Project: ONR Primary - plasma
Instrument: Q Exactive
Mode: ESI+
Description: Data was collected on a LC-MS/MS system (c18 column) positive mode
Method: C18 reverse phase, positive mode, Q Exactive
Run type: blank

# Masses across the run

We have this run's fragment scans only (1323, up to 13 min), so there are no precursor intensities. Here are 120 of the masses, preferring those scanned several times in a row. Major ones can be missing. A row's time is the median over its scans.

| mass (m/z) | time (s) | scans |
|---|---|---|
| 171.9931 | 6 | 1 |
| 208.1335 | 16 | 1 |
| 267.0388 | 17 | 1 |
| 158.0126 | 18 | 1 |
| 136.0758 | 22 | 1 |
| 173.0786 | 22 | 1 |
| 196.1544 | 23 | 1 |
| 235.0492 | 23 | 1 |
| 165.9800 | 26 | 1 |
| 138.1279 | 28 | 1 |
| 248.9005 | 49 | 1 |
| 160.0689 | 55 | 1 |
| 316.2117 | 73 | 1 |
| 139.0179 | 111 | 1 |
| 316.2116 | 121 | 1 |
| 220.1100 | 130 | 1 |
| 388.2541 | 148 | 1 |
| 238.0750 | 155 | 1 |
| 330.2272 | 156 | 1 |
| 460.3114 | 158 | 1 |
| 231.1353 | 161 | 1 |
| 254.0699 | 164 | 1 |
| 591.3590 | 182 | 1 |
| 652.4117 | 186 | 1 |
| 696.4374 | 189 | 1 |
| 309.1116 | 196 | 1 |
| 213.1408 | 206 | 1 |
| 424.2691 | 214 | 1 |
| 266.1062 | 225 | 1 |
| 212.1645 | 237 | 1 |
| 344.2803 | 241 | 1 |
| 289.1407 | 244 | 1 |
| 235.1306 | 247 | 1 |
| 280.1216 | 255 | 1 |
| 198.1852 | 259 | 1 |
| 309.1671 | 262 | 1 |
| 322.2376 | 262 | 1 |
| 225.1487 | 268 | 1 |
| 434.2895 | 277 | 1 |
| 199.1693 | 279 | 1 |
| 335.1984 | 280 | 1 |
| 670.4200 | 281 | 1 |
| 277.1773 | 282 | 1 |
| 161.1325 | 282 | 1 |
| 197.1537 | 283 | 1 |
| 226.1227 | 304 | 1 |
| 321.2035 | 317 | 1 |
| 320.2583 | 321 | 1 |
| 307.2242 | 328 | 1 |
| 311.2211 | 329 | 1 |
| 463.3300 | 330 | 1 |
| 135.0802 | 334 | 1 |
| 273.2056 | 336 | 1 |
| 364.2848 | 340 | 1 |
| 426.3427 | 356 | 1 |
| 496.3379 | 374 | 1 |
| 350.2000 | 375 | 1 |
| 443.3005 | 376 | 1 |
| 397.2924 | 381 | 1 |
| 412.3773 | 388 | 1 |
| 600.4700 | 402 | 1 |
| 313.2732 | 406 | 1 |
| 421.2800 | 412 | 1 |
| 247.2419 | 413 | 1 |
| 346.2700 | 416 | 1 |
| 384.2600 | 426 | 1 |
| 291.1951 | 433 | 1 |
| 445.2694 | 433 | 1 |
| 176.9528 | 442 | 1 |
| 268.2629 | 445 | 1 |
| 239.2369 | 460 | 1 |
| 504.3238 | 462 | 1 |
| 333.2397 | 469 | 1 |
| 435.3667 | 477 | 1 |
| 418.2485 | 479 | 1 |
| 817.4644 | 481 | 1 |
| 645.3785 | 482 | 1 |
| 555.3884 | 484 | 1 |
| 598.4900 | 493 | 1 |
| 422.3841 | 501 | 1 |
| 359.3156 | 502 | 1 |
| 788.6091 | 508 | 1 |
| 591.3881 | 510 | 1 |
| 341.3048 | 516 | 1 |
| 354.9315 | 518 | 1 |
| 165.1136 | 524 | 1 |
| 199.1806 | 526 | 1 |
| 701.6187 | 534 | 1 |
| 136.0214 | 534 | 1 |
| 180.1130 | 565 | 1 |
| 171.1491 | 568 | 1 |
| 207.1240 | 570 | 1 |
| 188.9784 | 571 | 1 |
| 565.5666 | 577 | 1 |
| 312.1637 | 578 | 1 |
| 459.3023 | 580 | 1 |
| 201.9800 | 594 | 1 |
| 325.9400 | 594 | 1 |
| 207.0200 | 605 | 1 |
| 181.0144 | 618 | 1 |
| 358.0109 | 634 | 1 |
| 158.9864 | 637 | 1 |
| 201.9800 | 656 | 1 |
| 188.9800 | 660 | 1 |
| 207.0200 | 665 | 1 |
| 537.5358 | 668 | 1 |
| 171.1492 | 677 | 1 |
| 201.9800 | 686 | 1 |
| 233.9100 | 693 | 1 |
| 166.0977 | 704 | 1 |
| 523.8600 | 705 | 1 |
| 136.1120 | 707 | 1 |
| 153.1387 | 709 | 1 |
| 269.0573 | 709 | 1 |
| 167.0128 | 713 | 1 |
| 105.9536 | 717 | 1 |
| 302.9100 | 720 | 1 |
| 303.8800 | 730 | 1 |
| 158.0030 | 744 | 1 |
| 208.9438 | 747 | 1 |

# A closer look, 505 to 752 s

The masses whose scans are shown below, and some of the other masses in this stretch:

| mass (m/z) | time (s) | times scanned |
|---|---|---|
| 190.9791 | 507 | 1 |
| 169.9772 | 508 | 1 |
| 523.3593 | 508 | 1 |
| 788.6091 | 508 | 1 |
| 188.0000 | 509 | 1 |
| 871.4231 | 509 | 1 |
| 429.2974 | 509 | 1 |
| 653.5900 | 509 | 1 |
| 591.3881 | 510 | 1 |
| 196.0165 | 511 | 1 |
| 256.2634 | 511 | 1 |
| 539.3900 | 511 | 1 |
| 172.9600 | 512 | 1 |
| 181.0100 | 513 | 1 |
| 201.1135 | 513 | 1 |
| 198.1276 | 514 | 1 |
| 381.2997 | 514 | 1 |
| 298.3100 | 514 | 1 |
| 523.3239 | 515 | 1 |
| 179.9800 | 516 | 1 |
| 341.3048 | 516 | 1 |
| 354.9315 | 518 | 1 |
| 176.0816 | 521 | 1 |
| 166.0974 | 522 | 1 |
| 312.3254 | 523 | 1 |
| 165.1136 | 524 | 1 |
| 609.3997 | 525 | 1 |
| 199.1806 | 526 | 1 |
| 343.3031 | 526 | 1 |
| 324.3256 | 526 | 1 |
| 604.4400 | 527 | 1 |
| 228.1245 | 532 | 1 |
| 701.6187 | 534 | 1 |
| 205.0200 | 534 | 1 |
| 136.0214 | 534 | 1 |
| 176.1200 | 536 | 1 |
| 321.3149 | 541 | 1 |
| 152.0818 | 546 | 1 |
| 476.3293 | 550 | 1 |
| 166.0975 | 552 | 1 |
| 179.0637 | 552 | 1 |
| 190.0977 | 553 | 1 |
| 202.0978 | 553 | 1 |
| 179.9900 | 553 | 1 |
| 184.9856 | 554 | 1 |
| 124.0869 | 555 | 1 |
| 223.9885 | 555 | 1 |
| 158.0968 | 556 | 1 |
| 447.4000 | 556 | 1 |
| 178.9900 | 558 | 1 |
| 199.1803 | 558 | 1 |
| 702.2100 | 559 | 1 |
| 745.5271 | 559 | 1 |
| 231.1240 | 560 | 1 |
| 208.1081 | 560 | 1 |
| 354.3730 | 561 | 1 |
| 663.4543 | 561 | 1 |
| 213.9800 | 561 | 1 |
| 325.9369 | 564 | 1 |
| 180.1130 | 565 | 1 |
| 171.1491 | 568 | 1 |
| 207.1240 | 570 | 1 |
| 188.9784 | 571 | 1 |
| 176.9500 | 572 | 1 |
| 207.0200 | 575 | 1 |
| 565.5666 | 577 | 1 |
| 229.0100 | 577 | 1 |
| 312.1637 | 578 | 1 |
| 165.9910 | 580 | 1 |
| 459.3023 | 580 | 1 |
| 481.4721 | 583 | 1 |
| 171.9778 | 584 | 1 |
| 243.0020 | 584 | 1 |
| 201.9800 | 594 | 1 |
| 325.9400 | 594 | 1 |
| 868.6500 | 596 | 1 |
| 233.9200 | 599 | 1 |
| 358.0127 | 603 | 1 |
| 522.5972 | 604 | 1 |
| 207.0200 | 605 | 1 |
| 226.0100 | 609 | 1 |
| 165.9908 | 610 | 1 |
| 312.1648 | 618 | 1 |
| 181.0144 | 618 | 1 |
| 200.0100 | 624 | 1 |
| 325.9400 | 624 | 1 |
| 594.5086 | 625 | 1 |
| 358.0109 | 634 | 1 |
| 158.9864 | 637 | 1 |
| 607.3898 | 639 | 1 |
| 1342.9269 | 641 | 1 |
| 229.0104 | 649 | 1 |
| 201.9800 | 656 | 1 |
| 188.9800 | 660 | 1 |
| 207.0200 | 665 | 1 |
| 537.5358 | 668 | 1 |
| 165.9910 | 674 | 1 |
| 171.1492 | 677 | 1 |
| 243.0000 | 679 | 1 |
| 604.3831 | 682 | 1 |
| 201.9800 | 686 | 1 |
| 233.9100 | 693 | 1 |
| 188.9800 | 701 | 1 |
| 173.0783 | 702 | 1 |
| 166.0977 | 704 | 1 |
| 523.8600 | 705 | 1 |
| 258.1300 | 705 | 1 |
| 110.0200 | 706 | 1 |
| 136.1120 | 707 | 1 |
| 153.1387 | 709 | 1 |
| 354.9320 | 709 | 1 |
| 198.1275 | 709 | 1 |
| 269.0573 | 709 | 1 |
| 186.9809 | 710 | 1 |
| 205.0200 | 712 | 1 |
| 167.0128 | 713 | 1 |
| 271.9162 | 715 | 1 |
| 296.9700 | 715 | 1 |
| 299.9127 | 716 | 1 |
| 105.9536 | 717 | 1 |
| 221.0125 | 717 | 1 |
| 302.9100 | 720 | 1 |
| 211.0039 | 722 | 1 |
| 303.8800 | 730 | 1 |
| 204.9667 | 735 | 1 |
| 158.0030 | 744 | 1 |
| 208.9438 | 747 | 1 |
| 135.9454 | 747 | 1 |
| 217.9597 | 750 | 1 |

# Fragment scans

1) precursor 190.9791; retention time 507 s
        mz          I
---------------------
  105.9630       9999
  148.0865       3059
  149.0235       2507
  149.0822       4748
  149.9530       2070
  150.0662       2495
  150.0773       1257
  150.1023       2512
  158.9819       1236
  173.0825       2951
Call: Reads as inorganic or metal-containing ion. A better scan would help confirm this. Estimated probability 0.78.

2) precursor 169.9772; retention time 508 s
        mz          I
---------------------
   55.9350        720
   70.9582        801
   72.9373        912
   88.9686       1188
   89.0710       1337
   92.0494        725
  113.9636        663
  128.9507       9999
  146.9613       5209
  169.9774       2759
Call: Reads as inorganic or metal-containing ion. Estimated probability 0.80.

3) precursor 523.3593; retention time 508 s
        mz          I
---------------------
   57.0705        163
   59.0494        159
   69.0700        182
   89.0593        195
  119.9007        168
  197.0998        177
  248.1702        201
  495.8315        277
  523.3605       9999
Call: Composition C28H52NaO7+; not identified further. A better scan would help confirm this.

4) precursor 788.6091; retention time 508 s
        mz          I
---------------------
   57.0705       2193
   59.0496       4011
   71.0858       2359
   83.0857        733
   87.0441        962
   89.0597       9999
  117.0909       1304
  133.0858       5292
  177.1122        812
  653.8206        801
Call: C40H86NO13+; most likely C40H82O13 as [M+NH4]+. No structure assigned. Estimated probability 0.94. Likely class: Organooxygen compounds.
Structure candidates for C40H82O13 [M+NH4]+, most likely first: 0.48 CCCCCCCCCCCCCCCCOCCOCCOCCOCCOCCOCCOCCOCCOCCOCCOCCOCCO; 0.03 CCCCCCCCCCCCC(CC)COCCOCCOCCOCCOCCOCCOCCOCCOCCOCCOCCOCCO; 0.49 not listed
Peak assignments: 57.0705 C4H9+; 59.0496 C3H7O+; 71.0858 C5H11+; 83.0857 C6H11+; 87.0441 C4H7O2+; 89.0597 C4H9O2+; 117.0909 C6H13O2+; 133.0858 C6H13O3+; 177.1122 C8H17O4+

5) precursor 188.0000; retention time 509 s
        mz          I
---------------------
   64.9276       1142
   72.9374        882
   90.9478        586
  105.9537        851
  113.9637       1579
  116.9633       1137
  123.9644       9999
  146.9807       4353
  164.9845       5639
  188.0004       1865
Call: Reads as inorganic or metal-containing ion. Estimated probability 0.80.

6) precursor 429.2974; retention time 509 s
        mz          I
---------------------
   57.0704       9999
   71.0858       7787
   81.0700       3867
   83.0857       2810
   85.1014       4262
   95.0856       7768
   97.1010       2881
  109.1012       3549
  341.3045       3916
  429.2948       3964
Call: Candidate ion formulas, none certain: C25H42NaO4+ 0.39. By mass alone: 109.1012 C8H13+, 97.1010 C7H13+, 95.0856 C7H11+, 85.1014 C6H13+, 83.0857 C6H11+, 81.0700 C6H9+, 71.0858 C5H11+, 57.0704 C4H9+.

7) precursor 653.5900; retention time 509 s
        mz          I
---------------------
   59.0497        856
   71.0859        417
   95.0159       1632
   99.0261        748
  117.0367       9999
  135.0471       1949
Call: Candidate ion formulas, none certain: C41H81O3S+ 0.17. By mass alone: 59.0497 C3H7O+.

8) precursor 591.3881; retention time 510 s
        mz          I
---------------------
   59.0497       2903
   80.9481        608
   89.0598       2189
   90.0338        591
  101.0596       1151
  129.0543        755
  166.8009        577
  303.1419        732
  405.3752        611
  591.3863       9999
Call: Best ion formula, uncertain: C34H55O8+. A better scan would help confirm this. Estimated probability 0.74.
Peak assignments: 59.0497 C3H7O+; 101.0596 C5H9O2+; 129.0543 C6H9O3+; 591.3863 C34H55O8+ precursor

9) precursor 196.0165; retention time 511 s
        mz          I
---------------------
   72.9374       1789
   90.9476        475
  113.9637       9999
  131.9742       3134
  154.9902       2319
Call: Reads as inorganic or metal-containing ion. Estimated probability 0.80.

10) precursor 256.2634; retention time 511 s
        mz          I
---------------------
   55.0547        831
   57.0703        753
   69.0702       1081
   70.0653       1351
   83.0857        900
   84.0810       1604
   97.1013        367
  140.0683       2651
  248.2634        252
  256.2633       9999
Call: Composition C16H34NO+; not identified further. Estimated probability 0.93.
Peak assignments: 55.0547 C4H7+; 57.0703 C4H9+; 69.0702 C5H9+; 70.0653 C4H8N+; 83.0857 C6H11+; 84.0810 C5H10N+; 97.1013 C7H13+; 256.2633 C16H34NO+ precursor

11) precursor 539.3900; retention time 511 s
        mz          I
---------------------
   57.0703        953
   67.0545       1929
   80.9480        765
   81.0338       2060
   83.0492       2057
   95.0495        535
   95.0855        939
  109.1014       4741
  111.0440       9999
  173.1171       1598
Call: Candidate ion formulas, none certain: C26H55N2O9+ 0.15; C38H51O2+ 0.11. By mass alone: 111.0440 C6H7O2+, 109.1014 C8H13+, 95.0855 C7H11+, 95.0495 C6H7O+, 83.0492 C5H7O+, 81.0338 C5H5O+, 67.0545 C5H7+, 57.0703 C4H9+.

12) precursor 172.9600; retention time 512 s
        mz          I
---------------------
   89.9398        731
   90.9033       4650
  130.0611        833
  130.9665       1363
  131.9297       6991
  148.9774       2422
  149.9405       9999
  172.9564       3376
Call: Reads as inorganic or metal-containing ion. Estimated probability 0.80.

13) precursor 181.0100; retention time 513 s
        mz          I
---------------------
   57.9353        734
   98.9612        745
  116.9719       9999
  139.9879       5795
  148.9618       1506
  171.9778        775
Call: Reads as inorganic or metal-containing ion. Estimated probability 0.80.

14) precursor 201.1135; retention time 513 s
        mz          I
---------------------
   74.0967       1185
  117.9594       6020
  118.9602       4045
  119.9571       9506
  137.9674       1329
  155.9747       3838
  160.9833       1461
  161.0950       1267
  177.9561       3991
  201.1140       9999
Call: Reads as inorganic or metal-containing ion. Estimated probability 0.80.

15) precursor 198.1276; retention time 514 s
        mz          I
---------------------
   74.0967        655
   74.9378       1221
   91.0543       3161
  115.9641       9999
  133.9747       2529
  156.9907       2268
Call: Composition C14H16N+; not identified further. Much of the strong signal is not assigned to this ion.

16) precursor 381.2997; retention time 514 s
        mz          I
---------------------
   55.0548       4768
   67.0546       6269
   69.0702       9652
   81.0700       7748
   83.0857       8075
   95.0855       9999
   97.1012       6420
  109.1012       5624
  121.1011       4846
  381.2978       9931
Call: Composition C23H41O4+; not identified further. Estimated probability 1.00. Likely class: Glycerolipids.
Peak assignments: 55.0548 C4H7+; 67.0546 C5H7+; 69.0702 C5H9+; 81.0700 C6H9+; 83.0857 C6H11+; 95.0855 C7H11+; 97.1012 C7H13+; 109.1012 C8H13+; 121.1011 C9H13+; 381.2978 C23H41O4+ precursor

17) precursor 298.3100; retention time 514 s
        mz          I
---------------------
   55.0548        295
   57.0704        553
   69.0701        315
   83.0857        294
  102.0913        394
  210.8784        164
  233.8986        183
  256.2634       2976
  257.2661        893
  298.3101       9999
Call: C19H40NO+; most likely C19H39NO as [M+H]+. No structure assigned. Estimated probability 0.95.
Structure candidates for C19H39NO [M+H]+, most likely first: 0.18 N-methyloctadecanamide, CCCCCCCCCCCCCCCCCC(=O)NC; 0.82 not listed
Peak assignments: 55.0548 C4H7+; 57.0704 C4H9+; 69.0701 C5H9+; 83.0857 C6H11+; 102.0913 C5H12NO+; 256.2634 C16H34NO+ (C3H6 lost); 298.3101 C19H40NO+ precursor

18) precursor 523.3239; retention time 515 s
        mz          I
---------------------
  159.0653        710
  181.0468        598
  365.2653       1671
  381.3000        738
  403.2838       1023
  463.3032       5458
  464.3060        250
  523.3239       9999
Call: C27H48NaO8+; most likely C27H48O8 as [M+Na]+. No structure assigned. Estimated probability 0.99.
Peak assignments: 159.0653 C7H11O4+; 181.0468 C7H10NaO4+; 365.2653 C20H38NaO4+; 381.3000 C23H41O4+; 463.3032 C25H44NaO6+ (C2H4O2 lost); 523.3239 C27H48NaO8+ precursor

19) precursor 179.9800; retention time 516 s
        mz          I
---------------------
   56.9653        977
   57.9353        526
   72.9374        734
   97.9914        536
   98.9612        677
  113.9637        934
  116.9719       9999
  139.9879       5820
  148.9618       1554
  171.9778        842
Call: Reads as inorganic or metal-containing ion. Estimated probability 0.80.

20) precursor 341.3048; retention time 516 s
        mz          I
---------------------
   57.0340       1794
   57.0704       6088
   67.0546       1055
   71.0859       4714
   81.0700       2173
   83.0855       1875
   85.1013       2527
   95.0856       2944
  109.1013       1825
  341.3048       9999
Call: Tentatively the lipid MG 18:0 (C21H42O4, [M+H-H2O]+). Estimated probability 0.57.
Peak assignments: 57.0340 C3H5O+; 57.0704 C4H9+; 67.0546 C5H7+; 71.0859 C5H11+; 81.0700 C6H9+; 83.0855 C6H11+; 85.1013 C6H13+; 95.0856 C7H11+; 109.1013 C8H13+; 341.3048 C21H41O3+ precursor

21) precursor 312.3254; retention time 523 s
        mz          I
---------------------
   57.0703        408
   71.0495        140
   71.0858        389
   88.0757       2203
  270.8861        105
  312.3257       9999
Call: C20H42NO+; most likely C20H41NO as [M+H]+. No structure assigned. Estimated probability 0.97.
Structure candidates for C20H41NO [M+H]+, most likely first: 0.35 N-hexadecylbutanamide, CCCCCCCCCCCCCCCCNC(=O)CCC; 0.04 N-hexadecyl-2-methylpropanamide, CCCCCCCCCCCCCCCCNC(=O)C(C)C; 0.61 not listed
Peak assignments: 57.0703 C4H9+; 71.0495 C4H7O+; 71.0858 C5H11+; 88.0757 C4H10NO+; 312.3257 C20H42NO+ precursor

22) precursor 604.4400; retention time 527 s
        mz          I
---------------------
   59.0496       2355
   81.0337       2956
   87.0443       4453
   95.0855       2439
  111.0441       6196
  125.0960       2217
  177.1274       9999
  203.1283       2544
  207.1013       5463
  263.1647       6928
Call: Candidate ion formulas, none certain: C32H62NO9+ 0.30. By mass alone: 111.0441 C6H7O2+, 95.0855 C7H11+, 87.0443 C4H7O2+, 81.0337 C5H5O+, 59.0496 C3H7O+.

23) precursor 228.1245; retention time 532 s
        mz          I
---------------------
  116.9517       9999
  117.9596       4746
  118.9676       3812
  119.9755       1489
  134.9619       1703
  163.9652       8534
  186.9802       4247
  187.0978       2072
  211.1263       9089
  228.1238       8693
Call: No annotation.

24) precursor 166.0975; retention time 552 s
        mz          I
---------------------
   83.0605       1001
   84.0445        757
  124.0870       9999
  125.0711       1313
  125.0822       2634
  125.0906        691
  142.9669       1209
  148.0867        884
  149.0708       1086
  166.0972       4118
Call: C8H12N3O+; most likely C8H11N3O as [M+H]+. No structure assigned. Estimated probability 0.87.
Structure candidates for C8H11N3O [M+H]+, most likely first: 0.09 N-(2,5-dimethylpyrimidin-4-yl)acetamide, CC(=O)Nc1nc(C)ncc1C (in silico); 0.04 CC(=O)Nc1cnc(C)nc1C (in silico); 0.04 CC(=O)Nc1nc(C)cnc1C (in silico); 0.83 not listed
Peak assignments: 83.0605 C4H7N2+ (C4H5NO lost); 84.0445 C4H6NO+ (C4H6N2 lost); 124.0870 C6H10N3+ (C2H2O lost); 125.0711 C6H9N2O+ (C2H3N lost); 148.0867 C8H10N3+ (H2O lost); 149.0708 C8H9N2O+ (NH3 lost); 166.0972 C8H12N3O+ precursor

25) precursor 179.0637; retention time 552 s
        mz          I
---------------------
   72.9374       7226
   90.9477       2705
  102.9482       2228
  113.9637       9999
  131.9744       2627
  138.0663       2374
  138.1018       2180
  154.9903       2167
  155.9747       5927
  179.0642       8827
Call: Not annotated.

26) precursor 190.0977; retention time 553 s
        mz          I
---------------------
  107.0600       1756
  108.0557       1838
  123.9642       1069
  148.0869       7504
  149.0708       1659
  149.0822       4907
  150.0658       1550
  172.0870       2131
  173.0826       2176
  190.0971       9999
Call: C10H12N3O+; most likely C10H11N3O as [M+H]+. No structure assigned. Estimated probability 0.76.
Structure candidates for C10H11N3O [M+H]+, most likely first: 0.10 Cc1cc(C)n2c(=O)cc(C)nc2n1 (in silico); 0.90 not listed
Peak assignments: 107.0600 C6H7N2+ (C4H5NO lost); 108.0557 C5H6N3+ (C5H6O lost); 148.0869 C8H10N3+ (C2H2O lost); 149.0708 C8H9N2O+ (C2H3N lost); 150.0658 C7H8N3O+ (C3H4 lost); 172.0870 C10H10N3+ (H2O lost); 190.0971 C10H12N3O+ precursor

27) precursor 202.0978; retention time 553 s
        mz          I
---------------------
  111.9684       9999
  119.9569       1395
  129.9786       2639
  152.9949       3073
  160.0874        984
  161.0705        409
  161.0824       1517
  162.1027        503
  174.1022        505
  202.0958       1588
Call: By mass alone: 174.1022 C10H12N3+, 162.1027 C9H12N3+.

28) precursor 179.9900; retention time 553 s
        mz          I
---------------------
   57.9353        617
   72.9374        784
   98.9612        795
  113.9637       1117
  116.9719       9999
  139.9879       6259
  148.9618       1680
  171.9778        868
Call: Reads as inorganic or metal-containing ion. Estimated probability 0.80.

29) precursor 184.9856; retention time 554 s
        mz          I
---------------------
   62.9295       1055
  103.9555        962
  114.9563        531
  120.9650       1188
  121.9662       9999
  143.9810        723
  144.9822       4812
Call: Reads as inorganic or metal-containing ion. Estimated probability 0.80.

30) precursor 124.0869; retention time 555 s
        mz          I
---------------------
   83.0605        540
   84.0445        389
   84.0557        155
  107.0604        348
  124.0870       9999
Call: Composition C6H10N3+; not identified further. Estimated probability 1.00.
Peak assignments: 83.0605 C4H7N2+ (C2H3N lost); 84.0557 C3H6N3+ (C3H4 lost); 107.0604 C6H7N2+ (NH3 lost); 124.0870 C6H10N3+ precursor

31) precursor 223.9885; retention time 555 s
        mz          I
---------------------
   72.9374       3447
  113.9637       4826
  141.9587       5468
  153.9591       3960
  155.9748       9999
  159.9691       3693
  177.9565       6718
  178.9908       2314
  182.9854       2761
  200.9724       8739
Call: Reads as inorganic or metal-containing ion. Estimated probability 0.80.

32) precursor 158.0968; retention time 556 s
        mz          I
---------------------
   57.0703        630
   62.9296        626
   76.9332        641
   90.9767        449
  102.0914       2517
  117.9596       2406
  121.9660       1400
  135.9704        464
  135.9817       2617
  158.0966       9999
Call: No confident match or formula.

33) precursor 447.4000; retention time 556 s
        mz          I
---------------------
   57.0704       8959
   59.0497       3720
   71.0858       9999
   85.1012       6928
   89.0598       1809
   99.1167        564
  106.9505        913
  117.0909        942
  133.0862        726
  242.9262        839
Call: Candidate ion formulas, none certain: C33H51+ 0.29. By mass alone: 133.0862 C6H13O3+, 99.1167 C7H15+, 89.0598 C4H9O2+, 85.1012 C6H13+, 71.0858 C5H11+, 59.0497 C3H7O+, 57.0704 C4H9+.

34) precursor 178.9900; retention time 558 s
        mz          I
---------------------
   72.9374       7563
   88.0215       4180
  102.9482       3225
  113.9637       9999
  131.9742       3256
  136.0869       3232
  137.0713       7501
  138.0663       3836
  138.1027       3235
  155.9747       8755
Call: Reads as inorganic or metal-containing ion. Estimated probability 0.80.

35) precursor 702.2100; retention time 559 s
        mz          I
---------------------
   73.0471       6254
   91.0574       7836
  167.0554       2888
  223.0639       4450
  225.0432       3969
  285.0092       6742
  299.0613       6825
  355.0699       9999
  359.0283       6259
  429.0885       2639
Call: Reads as siloxane background ion. Estimated probability 0.95.

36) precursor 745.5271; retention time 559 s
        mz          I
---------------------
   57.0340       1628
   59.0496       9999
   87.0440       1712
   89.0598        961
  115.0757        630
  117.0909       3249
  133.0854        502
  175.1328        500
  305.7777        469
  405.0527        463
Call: Candidate ion formulas, none certain: C44H73O9+ 0.21. By mass alone: 115.0757 C6H11O2+, 89.0598 C4H9O2+, 87.0440 C4H7O2+, 59.0496 C3H7O+, 57.0340 C3H5O+.

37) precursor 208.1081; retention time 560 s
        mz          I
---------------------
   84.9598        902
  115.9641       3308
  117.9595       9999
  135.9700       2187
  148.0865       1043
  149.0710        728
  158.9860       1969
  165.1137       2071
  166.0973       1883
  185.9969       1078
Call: Best ion formula, uncertain: C10H14N3O2+. This ion alone may not settle the call. Much of the strong signal is not assigned to this ion.

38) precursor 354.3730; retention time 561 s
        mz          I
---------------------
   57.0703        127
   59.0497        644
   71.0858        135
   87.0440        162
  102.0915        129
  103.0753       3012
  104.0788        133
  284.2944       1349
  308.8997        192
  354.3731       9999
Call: Composition C23H48NO+; not identified further.

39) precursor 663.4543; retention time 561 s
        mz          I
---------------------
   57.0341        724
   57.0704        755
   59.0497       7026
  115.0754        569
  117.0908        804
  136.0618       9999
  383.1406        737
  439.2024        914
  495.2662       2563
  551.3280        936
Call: Best ion formula, uncertain: C42H64O4P+. A better scan would help confirm this. Much of the strong signal is not assigned to this ion.

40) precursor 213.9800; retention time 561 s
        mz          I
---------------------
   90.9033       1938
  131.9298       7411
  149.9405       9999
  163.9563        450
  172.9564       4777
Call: Reads as inorganic or metal-containing ion. Estimated probability 0.80.

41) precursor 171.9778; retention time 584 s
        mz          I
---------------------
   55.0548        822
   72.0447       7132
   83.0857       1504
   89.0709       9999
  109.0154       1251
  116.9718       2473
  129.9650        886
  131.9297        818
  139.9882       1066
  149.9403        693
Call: Unknown.

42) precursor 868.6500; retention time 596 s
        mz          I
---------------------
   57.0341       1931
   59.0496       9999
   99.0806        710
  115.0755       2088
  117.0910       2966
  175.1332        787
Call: By mass alone: 117.0910 C6H13O2+, 115.0755 C6H11O2+, 99.0806 C6H11O+, 59.0496 C3H7O+, 57.0341 C3H5O+.

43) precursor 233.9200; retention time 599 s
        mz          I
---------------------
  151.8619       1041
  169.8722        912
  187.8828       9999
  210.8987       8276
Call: Reads as inorganic or metal-containing ion. Estimated probability 0.80.

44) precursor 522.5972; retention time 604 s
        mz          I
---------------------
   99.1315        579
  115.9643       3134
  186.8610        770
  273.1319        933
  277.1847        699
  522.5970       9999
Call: Composition C36H76N+; not identified further.

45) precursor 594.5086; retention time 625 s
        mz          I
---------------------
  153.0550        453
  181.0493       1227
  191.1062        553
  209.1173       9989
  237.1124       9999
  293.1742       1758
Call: Best formula C36H64O5 as [M+NH4]+; not identified further.
Peak assignments: 153.0550 C8H9O3+; 181.0493 C9H9O4+; 191.1062 C12H15O2+; 209.1173 C12H17O3+; 237.1124 C13H17O4+; 293.1742 C17H25O4+

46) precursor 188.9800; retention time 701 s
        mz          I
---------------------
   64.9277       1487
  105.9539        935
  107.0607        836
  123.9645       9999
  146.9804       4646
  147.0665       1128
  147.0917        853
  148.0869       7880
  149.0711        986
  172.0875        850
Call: Reads as inorganic or metal-containing ion. Estimated probability 0.80.

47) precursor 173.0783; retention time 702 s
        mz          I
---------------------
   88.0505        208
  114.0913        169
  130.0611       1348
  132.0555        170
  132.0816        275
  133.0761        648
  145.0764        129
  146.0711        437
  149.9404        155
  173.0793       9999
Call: Unknown.

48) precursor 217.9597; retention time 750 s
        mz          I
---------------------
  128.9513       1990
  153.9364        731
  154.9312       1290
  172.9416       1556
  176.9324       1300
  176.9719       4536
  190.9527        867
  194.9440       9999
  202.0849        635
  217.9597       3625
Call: Reads as inorganic or metal-containing ion. Estimated probability 0.80.

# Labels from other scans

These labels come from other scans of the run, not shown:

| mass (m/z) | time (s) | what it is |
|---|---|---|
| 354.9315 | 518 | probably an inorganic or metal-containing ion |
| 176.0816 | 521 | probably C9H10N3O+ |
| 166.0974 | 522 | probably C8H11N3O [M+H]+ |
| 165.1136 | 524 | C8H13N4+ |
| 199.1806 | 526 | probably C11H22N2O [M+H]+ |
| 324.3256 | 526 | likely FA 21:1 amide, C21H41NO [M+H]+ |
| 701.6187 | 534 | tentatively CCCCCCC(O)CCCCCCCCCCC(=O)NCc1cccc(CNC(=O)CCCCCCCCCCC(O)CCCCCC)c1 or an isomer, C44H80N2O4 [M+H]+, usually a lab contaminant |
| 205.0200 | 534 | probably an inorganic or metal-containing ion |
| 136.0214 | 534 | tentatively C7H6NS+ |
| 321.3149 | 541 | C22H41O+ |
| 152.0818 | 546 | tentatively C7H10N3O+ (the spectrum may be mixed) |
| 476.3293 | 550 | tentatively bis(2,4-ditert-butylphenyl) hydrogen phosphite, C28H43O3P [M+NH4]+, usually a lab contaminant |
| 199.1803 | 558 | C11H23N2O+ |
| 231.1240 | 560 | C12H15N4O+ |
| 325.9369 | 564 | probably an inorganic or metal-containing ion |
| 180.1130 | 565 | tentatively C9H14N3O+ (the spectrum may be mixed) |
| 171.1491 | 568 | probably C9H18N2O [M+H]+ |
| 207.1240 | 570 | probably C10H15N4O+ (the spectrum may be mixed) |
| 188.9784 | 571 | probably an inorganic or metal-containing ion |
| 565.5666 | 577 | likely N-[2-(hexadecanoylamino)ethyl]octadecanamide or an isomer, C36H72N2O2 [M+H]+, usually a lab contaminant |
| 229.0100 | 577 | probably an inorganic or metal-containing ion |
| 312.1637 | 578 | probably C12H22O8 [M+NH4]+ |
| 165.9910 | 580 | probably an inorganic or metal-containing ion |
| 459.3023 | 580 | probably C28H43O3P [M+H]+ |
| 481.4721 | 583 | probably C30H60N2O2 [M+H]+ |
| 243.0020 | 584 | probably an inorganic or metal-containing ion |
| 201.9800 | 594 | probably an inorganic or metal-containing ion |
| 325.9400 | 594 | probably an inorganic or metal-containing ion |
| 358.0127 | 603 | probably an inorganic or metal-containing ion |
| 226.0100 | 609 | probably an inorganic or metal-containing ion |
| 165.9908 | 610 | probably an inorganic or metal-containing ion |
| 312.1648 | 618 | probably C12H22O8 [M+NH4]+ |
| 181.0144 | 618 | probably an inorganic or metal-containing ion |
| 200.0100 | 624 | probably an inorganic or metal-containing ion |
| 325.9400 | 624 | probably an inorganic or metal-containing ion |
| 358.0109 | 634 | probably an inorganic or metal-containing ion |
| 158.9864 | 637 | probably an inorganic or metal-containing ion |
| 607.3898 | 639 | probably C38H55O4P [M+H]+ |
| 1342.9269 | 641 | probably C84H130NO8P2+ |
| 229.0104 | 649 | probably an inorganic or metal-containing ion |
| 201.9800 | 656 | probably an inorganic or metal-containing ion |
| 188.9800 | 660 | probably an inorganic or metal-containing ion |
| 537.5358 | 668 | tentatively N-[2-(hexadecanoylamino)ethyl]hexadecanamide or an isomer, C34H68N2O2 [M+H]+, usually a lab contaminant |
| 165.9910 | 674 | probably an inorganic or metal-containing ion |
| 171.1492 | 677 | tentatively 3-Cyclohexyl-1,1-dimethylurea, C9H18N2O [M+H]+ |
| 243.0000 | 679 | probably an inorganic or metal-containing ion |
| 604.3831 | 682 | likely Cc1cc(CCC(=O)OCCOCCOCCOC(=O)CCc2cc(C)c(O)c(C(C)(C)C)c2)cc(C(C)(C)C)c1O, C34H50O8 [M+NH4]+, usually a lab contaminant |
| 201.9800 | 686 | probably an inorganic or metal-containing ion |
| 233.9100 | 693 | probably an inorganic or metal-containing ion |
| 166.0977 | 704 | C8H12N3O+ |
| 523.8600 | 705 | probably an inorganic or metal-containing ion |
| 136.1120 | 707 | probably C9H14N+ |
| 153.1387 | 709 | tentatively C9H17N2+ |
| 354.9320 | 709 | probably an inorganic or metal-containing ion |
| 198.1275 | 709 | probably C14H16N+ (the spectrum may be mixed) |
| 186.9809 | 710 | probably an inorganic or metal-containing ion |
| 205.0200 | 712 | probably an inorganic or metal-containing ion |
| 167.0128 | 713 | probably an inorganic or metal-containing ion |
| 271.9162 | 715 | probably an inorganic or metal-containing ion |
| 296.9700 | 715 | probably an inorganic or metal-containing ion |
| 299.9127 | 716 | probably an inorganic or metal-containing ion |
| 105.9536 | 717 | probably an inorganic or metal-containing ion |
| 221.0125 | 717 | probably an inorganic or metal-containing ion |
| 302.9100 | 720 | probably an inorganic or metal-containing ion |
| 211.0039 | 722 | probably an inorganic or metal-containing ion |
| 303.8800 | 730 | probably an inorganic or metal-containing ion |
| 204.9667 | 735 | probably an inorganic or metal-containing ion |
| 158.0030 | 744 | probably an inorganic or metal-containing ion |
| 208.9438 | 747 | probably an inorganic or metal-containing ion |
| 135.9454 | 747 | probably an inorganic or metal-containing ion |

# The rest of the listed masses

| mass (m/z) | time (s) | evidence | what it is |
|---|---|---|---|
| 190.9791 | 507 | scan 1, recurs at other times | probably an inorganic or metal-containing ion (perhaps background, or a peak's tail) |
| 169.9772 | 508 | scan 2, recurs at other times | probably an inorganic or metal-containing ion (perhaps background, or a peak's tail) |
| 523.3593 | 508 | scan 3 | probably C28H52NaO7+ |
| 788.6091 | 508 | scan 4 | probably C40H82O13 [M+NH4]+ |
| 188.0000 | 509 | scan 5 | probably an inorganic or metal-containing ion |
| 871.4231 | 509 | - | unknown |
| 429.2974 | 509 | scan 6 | unknown |
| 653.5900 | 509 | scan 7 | unknown |
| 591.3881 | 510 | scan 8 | tentatively C34H55O8+ |
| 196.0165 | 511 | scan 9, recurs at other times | probably an inorganic or metal-containing ion (perhaps background, or a peak's tail) |
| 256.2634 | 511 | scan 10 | C16H34NO+ |
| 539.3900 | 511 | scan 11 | unknown |
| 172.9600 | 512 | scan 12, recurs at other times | probably an inorganic or metal-containing ion (perhaps background, or a peak's tail) |
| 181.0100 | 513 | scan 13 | probably an inorganic or metal-containing ion |
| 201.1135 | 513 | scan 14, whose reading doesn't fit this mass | unknown |
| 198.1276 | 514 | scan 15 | probably C14H16N+ (the spectrum may be mixed) |
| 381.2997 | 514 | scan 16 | C23H41O4+ |
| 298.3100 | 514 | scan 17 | probably C19H39NO [M+H]+ |
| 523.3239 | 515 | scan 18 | probably C27H48O8 [M+Na]+ |
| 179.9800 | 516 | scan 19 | probably an inorganic or metal-containing ion |
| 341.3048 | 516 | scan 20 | tentatively MG 18:0, C21H42O4 [M+H-H2O]+ |
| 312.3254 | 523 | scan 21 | probably C20H41NO [M+H]+ |
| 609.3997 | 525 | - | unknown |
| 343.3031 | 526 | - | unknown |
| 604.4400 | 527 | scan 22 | unknown |
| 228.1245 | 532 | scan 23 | unknown |
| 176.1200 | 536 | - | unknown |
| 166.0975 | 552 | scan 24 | probably C8H11N3O [M+H]+ |
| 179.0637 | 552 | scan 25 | unknown |
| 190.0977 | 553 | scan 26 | probably C10H11N3O [M+H]+ |
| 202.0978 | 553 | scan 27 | unknown |
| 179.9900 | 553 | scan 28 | probably an inorganic or metal-containing ion |
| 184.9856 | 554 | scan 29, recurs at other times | probably an inorganic or metal-containing ion (perhaps background, or a peak's tail) |
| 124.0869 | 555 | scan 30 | C6H10N3+ |
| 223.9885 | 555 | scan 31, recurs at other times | probably an inorganic or metal-containing ion (perhaps background, or a peak's tail) |
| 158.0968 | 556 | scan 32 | unknown |
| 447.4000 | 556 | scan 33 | unknown |
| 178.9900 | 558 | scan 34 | probably an inorganic or metal-containing ion |
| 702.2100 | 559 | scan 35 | probably a siloxane background ion |
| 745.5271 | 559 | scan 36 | unknown |
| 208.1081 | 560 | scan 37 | tentatively C10H14N3O2+ (the spectrum may be mixed) |
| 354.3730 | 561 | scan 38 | probably C23H48NO+ |
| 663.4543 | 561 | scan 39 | tentatively C42H64O4P+ (the spectrum may be mixed) |
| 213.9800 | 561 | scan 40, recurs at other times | probably an inorganic or metal-containing ion (perhaps background, or a peak's tail) |
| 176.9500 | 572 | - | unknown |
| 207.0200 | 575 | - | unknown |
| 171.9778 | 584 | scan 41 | unknown |
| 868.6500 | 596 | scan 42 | unknown |
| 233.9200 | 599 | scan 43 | probably an inorganic or metal-containing ion |
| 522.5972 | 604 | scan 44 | probably C36H76N+ |
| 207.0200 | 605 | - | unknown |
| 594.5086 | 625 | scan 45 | probably C36H64O5 [M+NH4]+ |
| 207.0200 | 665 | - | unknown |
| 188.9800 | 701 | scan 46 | probably an inorganic or metal-containing ion |
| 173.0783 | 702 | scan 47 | unknown |
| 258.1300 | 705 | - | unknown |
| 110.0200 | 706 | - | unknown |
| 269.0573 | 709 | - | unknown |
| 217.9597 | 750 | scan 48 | probably an inorganic or metal-containing ion |